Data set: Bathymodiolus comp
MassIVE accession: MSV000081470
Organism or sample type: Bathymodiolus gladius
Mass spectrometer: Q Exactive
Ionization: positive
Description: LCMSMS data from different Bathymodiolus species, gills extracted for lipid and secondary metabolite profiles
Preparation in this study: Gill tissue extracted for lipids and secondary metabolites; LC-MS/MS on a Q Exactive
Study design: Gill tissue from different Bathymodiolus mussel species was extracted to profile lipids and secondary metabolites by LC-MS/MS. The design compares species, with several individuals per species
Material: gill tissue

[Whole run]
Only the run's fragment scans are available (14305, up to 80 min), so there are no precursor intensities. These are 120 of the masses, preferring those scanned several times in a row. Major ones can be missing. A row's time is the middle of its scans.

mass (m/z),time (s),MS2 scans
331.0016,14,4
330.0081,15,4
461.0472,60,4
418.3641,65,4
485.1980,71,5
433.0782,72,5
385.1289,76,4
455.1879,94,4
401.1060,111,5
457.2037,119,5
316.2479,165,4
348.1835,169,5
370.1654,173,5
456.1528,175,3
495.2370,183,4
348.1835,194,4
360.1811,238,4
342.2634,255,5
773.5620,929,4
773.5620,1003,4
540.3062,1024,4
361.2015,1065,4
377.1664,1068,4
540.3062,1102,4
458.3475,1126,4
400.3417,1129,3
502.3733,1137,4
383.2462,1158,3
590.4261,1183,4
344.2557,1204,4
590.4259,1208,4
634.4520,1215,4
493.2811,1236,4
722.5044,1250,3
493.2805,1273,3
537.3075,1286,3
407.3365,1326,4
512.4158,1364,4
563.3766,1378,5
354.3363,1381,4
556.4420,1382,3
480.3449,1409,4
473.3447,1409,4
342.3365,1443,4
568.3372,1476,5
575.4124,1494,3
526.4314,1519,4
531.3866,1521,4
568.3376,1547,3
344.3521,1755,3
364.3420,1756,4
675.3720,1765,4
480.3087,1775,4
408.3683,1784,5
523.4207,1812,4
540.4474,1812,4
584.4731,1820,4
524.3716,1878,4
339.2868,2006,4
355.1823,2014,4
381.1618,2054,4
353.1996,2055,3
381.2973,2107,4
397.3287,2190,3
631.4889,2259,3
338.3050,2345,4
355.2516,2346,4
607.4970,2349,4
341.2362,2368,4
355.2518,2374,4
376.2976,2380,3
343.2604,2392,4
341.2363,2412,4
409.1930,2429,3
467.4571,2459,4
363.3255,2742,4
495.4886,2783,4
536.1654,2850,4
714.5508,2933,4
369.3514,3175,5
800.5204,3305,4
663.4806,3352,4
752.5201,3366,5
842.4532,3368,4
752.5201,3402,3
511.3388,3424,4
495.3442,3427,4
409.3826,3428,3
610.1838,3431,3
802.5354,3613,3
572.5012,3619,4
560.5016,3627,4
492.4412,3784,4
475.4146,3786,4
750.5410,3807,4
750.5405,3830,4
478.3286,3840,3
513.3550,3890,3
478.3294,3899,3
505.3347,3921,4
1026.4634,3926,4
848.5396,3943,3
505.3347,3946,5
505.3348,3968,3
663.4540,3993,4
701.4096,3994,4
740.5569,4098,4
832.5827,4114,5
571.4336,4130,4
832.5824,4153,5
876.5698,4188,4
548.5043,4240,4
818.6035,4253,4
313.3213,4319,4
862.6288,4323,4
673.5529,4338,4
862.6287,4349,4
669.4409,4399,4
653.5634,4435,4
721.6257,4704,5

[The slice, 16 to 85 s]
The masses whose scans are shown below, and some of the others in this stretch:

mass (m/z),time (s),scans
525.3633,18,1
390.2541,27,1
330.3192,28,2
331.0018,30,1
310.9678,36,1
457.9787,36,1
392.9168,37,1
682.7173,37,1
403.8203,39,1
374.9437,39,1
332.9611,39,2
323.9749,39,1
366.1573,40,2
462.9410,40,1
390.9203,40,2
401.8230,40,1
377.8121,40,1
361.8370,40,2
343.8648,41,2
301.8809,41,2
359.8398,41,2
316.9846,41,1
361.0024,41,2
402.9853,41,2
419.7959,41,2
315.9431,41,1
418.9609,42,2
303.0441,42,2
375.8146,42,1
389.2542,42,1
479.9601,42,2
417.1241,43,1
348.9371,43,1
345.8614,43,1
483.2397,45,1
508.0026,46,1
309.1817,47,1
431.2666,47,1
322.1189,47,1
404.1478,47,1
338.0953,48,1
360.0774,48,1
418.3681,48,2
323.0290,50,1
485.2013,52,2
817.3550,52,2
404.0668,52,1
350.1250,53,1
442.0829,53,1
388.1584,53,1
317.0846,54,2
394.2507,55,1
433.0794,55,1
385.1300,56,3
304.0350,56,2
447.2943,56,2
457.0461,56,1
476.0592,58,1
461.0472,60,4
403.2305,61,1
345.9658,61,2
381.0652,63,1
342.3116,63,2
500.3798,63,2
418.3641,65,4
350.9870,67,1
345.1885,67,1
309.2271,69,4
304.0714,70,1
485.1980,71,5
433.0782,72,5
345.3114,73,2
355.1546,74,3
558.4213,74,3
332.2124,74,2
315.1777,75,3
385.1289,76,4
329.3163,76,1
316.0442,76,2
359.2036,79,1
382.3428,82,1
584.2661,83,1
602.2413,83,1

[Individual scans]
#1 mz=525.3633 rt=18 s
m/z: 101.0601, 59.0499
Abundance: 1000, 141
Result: Tentative composition C26H53O10+. Confidence 0.71.
Structure candidates for C26H52O10 [M+H]+, most likely first:
  0.20 CC(=O)OCCCOCCCOCCCOCCCOCCCOCCCOCCCOCCCO
  0.03 CCCCCCCOCCOCCOCCOCCOCCOCCOCCOCCC(=O)OCC
  0.77 other

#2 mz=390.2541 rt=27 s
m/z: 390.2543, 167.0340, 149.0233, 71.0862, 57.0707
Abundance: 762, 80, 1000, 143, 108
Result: Small ions: 149.0233 C8H5O3+, 71.0862 C5H11+. Commonly read as 149.0233 (phthalate), though other structures fit.

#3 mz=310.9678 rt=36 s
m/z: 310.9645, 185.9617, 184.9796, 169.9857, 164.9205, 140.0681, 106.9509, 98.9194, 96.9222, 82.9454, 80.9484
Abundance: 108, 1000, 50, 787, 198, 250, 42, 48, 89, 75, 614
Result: Reads as inorganic or metal-containing ion. Confidence 0.80.

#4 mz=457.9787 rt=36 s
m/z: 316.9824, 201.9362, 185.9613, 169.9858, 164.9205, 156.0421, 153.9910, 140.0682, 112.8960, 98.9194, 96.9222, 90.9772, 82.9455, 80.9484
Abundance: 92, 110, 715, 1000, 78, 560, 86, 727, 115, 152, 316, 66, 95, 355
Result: Reads as inorganic or metal-containing ion. Confidence 0.80.

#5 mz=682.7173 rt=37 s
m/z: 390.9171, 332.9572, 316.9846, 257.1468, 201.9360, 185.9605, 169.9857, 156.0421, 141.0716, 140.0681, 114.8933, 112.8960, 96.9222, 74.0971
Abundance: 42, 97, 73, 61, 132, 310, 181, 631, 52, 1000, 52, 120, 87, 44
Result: Reads as inorganic or metal-containing ion. Confidence 0.65.

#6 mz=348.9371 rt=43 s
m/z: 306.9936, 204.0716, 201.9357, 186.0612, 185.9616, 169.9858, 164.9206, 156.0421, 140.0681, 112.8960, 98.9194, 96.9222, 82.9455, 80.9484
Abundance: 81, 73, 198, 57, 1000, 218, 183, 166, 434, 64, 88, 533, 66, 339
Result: Reads as inorganic or metal-containing ion. Confidence 0.80.

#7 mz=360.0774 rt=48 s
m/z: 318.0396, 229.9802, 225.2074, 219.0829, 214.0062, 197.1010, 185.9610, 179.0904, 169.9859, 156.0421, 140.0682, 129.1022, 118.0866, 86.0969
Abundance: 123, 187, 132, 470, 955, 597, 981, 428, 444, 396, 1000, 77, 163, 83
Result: Small ions: 129.1022 C6H13N2O+, 118.0866 C5H12NO2+, 86.0969 C5H12N+.

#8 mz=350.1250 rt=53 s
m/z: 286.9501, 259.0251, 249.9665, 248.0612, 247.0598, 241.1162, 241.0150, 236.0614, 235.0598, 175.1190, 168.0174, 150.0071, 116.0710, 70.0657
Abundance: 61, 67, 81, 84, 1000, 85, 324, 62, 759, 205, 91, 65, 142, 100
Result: Small ions: 116.0710 C5H10NO2+, 70.0657 C4H8N+.

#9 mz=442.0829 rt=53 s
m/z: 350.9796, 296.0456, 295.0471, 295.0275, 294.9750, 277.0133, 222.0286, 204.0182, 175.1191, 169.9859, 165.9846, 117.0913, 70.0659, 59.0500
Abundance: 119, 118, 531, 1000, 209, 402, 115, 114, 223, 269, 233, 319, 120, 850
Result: Small ions: 117.0913 C6H13O2+.

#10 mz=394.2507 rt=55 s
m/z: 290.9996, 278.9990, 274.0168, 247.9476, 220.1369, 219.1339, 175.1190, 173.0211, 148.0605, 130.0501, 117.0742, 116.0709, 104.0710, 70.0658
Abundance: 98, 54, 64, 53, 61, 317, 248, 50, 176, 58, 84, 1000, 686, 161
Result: Small ions: 130.0501 C5H8NO3+, 116.0709 C5H10NO2+, 104.0710 C4H10NO2+, 70.0658 C4H8N+. Commonly read as 70.0658 (proline immonium), though other structures fit.

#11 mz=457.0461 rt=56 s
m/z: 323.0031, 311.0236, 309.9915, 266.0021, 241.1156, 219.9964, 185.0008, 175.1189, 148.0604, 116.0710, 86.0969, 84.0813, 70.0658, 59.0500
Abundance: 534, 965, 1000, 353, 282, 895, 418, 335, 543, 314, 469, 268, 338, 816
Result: Small ions: 116.0710 C5H10NO2+, 86.0969 C5H12N+, 84.0813 C5H10N+, 70.0658 C4H8N+. Commonly read as 86.0969 (leucine or isoleucine immonium), 84.0813 (lysine or pipecolate immonium), 70.0658 (proline immonium), though other structures fit.

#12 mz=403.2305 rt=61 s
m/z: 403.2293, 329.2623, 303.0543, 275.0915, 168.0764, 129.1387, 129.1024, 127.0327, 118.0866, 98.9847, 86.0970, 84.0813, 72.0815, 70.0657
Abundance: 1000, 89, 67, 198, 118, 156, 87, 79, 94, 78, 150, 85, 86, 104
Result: Small ions: 129.1387 C7H17N2+, 129.1024 C6H13N2O+, 118.0866 C5H12NO2+, 86.0970 C5H12N+, 70.0657 C4H8N+. Commonly read as 86.0970 (leucine or isoleucine immonium), 70.0657 (proline immonium), though other structures fit.

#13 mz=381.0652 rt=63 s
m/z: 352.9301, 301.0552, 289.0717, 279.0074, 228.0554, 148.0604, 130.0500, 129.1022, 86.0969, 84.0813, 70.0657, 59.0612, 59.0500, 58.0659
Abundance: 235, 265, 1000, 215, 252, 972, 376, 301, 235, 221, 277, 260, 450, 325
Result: Small ions: 130.0500 C5H8NO3+, 129.1022 C6H13N2O+, 86.0969 C5H12N+, 84.0813 C5H10N+, 70.0657 C4H8N+. Commonly read as 86.0969 (leucine or isoleucine immonium), 84.0813 (lysine or pipecolate immonium), 70.0657 (proline immonium), though other structures fit.

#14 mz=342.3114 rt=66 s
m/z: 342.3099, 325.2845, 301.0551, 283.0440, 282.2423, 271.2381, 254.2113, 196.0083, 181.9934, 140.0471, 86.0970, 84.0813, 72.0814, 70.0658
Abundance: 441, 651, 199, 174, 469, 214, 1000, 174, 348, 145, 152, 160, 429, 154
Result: Fragments: 271.2381 C15H31N2O2+, 86.0970 C5H12N+, 84.0813 C5H10N+, 72.0814 C4H10N+, 70.0658 C4H8N+. Ion C19H40N3O2+, likely [M+H]+ of C19H39N3O2; structure open.

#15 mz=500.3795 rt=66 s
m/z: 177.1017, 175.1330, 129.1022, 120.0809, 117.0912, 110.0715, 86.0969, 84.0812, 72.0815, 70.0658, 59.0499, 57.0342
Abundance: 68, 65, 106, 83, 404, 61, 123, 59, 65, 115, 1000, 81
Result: Peaks explained: 175.1330 C9H19O3+, 117.0912 C6H13O2+, 59.0499 C3H7O+, 57.0342 C3H5O+. [M+NH4]+ of C24H50O9; best candidate, uncertain: PPG (8), CC(O)COC(C)COC(C)COC(C)COC(C)COC(C)COC(C)COC(C)CO. Confidence 0.60.
Structure candidates for C24H50O9 [M+NH4]+, most likely first:
  0.60 PPG (8), CC(O)COC(C)COC(C)COC(C)COC(C)COC(C)COC(C)COC(C)CO
  0.06 CC(O)COC(C)COC(C)COC(C)COCC(C)OCC(C)OCC(C)OCC(C)O
  0.34 other

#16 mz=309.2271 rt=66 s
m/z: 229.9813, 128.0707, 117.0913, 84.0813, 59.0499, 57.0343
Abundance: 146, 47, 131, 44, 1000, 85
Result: Ion C15H33O6+, likely [M+H]+ of C15H32O6; structure open. Confidence 0.92. Likely class: Organooxygen compounds. A better scan would help confirm this.

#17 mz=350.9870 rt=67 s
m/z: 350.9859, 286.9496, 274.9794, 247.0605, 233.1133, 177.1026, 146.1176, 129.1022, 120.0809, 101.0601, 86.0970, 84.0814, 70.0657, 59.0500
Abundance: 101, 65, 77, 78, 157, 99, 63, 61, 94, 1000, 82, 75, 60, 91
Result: Small ions: 146.1176 C7H16NO2+, 120.0809 C8H10N+, 101.0601 C5H9O2+, 86.0970 C5H12N+, 84.0814 C5H10N+.

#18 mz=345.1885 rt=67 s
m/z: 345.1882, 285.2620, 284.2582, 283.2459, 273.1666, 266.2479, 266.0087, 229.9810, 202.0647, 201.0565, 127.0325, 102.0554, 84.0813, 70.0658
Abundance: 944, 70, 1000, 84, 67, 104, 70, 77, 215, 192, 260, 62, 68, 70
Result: Small ions: 102.0554 C4H8NO2+, 84.0813 C5H10N+, 70.0658 C4H8N+.

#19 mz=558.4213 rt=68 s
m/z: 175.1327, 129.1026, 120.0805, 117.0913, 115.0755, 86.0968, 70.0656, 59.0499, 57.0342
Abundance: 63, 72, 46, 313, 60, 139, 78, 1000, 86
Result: [M+NH4]+ of C27H56O10; probably PPG (9), CC(O)COC(C)COC(C)COC(C)COC(C)COC(C)COC(C)COC(C)COC(C)CO or a near isomer. Confidence 0.89. Likely class: Organooxygen compounds.
Structure candidates for C27H56O10 [M+NH4]+, most likely first:
  0.47 PPG (9), CC(O)COC(C)COC(C)COC(C)COC(C)COC(C)COC(C)COC(C)COC(C)CO
  0.53 other

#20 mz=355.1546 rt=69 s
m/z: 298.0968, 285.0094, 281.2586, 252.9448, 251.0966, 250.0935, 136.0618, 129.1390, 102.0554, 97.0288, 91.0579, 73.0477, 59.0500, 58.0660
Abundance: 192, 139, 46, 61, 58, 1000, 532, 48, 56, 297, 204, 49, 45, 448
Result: Likely S-Adenosylmethioninamine, C[S+](CCCN)CC1OC(n2cnc3c(N)ncnc32)C(O)C1O (C14H23N6O3S, [M]+). Confidence 0.74. Likely class: 5'-deoxyribonucleosides.
Structure candidates for C14H23N6O3S [M]+, most likely first:
  0.74 S-Adenosylmethioninamine, C[S+](CCCN)CC1OC(n2cnc3c(N)ncnc32)C(O)C1O
  0.26 other

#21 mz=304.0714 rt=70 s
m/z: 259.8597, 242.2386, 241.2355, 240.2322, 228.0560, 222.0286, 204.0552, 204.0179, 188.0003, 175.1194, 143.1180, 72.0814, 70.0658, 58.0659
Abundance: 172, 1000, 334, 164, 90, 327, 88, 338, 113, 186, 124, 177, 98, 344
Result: Small ions: 72.0814 C4H10N+, 70.0658 C4H8N+.

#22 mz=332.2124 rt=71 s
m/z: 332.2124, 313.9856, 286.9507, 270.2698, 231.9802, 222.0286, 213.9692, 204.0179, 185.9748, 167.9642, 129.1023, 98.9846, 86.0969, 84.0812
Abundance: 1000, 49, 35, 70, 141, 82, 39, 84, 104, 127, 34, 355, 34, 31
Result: Small ions: 129.1023 C6H13N2O+, 86.0969 C5H12N+, 84.0812 C5H10N+.

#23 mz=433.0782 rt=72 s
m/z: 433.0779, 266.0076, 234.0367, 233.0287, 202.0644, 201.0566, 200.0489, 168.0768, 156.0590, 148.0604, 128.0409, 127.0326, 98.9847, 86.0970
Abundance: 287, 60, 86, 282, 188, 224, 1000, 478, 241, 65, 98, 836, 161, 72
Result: Ion C14H21N6O4S3+, likely [M+H]+ of C14H20N6O4S3; structure open. Confidence 0.88.
Structure candidates for C14H20N6O4S3 [M+H]+, most likely first:
  0.19 Cn1cnc(SSSc2ncn(C)c2CC(N)C(=O)O)c1CC(N)C(=O)O (in silico)
  0.81 other

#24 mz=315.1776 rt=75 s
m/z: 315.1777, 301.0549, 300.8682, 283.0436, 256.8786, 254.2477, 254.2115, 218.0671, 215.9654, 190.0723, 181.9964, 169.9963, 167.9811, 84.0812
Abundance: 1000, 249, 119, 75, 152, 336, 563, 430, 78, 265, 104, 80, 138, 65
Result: Small ions: 84.0812 C5H10N+.

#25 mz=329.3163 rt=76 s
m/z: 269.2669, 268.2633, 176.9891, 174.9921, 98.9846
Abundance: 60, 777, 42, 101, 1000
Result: Tentative composition C19H41N2O2+. A better scan would help confirm this. Some main peaks are unassigned, so the spectrum may be mixed.

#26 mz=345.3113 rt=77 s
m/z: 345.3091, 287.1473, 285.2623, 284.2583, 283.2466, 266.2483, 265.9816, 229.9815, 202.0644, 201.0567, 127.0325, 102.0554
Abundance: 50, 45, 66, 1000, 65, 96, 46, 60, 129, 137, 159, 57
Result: Tentative composition C19H41N2O3+. A better scan would help confirm this.

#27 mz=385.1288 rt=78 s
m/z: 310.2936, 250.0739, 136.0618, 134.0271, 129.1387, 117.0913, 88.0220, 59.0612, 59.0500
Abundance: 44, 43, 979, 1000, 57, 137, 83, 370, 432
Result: Assigned product ions: 134.0271 C4H8NO2S+, 59.0612 C2H7N2+, 59.0500 C3H7O+. [M+H]+ of C14H20N6O5S; best candidate, uncertain: S-adenosylhomocysteine, Nc1ncnc2c1ncn2C1OC(CSCCC(N)C(=O)O)C(O)C1O. Confidence 0.61. Likely class: 5'-deoxyribonucleosides.
Structure candidates for C14H20N6O5S [M+H]+, most likely first:
  0.61 S-adenosylhomocysteine, Nc1ncnc2c1ncn2C1OC(CSCCC(N)C(=O)O)C(O)C1O
  0.39 other

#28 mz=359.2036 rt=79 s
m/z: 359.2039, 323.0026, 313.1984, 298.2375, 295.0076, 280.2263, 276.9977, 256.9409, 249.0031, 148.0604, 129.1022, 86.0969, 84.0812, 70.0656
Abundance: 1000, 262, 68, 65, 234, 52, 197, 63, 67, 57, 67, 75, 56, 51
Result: Neutral losses: CH2O2 to 313.1984. Small ions: 129.1022 C6H13N2O+, 86.0969 C5H12N+, 84.0812 C5H10N+, 70.0656 C4H8N+. Commonly read as 86.0969 (leucine or isoleucine immonium), 84.0812 (lysine or pipecolate immonium), 70.0656 (proline immonium), though other structures fit.

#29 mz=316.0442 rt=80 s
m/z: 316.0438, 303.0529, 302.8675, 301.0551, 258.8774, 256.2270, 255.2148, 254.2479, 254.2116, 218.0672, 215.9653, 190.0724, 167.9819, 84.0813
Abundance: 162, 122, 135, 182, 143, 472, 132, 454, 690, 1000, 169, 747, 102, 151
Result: Neutral losses: H3PO4 to 218.0672. Small ions: 84.0813 C5H10N+. Commonly read as 84.0813 (lysine or pipecolate immonium), though other structures fit.

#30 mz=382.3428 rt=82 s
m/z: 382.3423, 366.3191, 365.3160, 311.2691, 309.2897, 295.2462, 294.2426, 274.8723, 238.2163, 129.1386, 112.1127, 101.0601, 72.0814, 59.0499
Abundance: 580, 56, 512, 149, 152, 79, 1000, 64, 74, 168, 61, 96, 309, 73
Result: Ion C22H44N3O2+, likely [M+H]+ of C22H43N3O2; structure open.

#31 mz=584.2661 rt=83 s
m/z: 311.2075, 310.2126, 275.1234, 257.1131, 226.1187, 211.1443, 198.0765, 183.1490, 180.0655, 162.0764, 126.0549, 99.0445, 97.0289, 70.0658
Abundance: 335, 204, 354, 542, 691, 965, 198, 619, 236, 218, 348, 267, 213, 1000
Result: Small ions: 162.0764 C6H12NO4+, 99.0445 C5H7O2+, 97.0289 C5H5O2+, 70.0658 C4H8N+. Commonly read as 70.0658 (proline immonium), though other structures fit.

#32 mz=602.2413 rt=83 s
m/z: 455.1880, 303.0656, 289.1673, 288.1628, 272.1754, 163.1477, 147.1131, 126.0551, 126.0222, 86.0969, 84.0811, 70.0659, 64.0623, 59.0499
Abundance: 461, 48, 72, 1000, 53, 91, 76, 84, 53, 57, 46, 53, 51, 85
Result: Small ions: 147.1131 C6H15N2O2+, 126.0551 C6H8NO2+, 86.0969 C5H12N+.

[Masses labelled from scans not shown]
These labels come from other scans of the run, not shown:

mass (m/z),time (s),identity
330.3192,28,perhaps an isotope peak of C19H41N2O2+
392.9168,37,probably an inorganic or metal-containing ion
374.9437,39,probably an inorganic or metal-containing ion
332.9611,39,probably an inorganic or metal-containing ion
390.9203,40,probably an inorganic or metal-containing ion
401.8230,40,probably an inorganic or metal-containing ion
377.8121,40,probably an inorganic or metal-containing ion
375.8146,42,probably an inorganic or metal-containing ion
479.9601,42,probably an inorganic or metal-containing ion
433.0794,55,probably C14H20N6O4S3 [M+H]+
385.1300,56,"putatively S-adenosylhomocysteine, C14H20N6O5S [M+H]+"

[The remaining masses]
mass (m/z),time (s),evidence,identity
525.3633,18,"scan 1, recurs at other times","tentatively C26H53O10+ (perhaps background, or a peak's tail)"
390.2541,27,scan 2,unknown
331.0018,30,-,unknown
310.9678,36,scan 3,probably an inorganic or metal-containing ion
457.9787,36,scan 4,probably an inorganic or metal-containing ion
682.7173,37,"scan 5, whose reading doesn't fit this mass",unknown
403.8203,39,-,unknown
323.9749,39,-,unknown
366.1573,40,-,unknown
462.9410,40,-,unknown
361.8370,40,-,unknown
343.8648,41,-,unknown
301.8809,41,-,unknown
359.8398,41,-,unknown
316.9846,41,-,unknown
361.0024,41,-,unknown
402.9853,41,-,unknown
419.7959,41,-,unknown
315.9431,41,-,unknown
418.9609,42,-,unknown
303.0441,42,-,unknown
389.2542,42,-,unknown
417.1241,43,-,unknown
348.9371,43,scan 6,probably an inorganic or metal-containing ion
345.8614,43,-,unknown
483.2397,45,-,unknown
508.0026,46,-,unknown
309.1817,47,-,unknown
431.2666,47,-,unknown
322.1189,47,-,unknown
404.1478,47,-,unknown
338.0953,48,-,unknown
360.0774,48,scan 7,unknown
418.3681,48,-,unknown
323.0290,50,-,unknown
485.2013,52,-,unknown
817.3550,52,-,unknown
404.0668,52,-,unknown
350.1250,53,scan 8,unknown
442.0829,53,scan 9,unknown
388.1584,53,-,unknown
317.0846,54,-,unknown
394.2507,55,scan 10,unknown
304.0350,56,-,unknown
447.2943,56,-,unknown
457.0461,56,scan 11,unknown
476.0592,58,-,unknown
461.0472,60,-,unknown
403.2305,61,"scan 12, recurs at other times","unknown (perhaps background, or a peak's tail)"
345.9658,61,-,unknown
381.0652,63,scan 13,unknown
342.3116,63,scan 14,probably C19H39N3O2 [M+H]+
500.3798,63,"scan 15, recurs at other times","tentatively PPG (8), C24H50O9 [M+NH4]+, usually a lab contaminant (perhaps background, or a peak's tail)"
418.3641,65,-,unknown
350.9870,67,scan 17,unknown
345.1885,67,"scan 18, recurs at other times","unknown (perhaps background, or a peak's tail)"
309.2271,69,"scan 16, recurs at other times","probably C15H32O6 [M+H]+ (perhaps background, or a peak's tail)"
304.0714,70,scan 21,unknown
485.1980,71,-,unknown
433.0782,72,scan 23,probably C14H20N6O4S3 [M+H]+
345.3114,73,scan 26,tentatively C19H41N2O3+
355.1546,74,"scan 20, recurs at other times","likely S-Adenosylmethioninamine, C14H23N6O3S [M]+ (perhaps background, or a peak's tail)"
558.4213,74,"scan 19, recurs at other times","likely PPG (9) or an isomer, C27H56O10 [M+NH4]+, usually a lab contaminant (perhaps background, or a peak's tail)"
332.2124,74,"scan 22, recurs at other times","unknown (perhaps background, or a peak's tail)"
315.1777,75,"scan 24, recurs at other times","unknown (perhaps background, or a peak's tail)"
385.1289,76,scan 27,"tentatively S-adenosylhomocysteine, C14H20N6O5S [M+H]+"
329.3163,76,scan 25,tentatively C19H41N2O2+ (the spectrum may be mixed)
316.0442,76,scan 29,unknown
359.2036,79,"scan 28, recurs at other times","unknown (perhaps background, or a peak's tail)"
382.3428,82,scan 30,probably C22H43N3O2 [M+H]+
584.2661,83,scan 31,unknown
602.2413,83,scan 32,unknown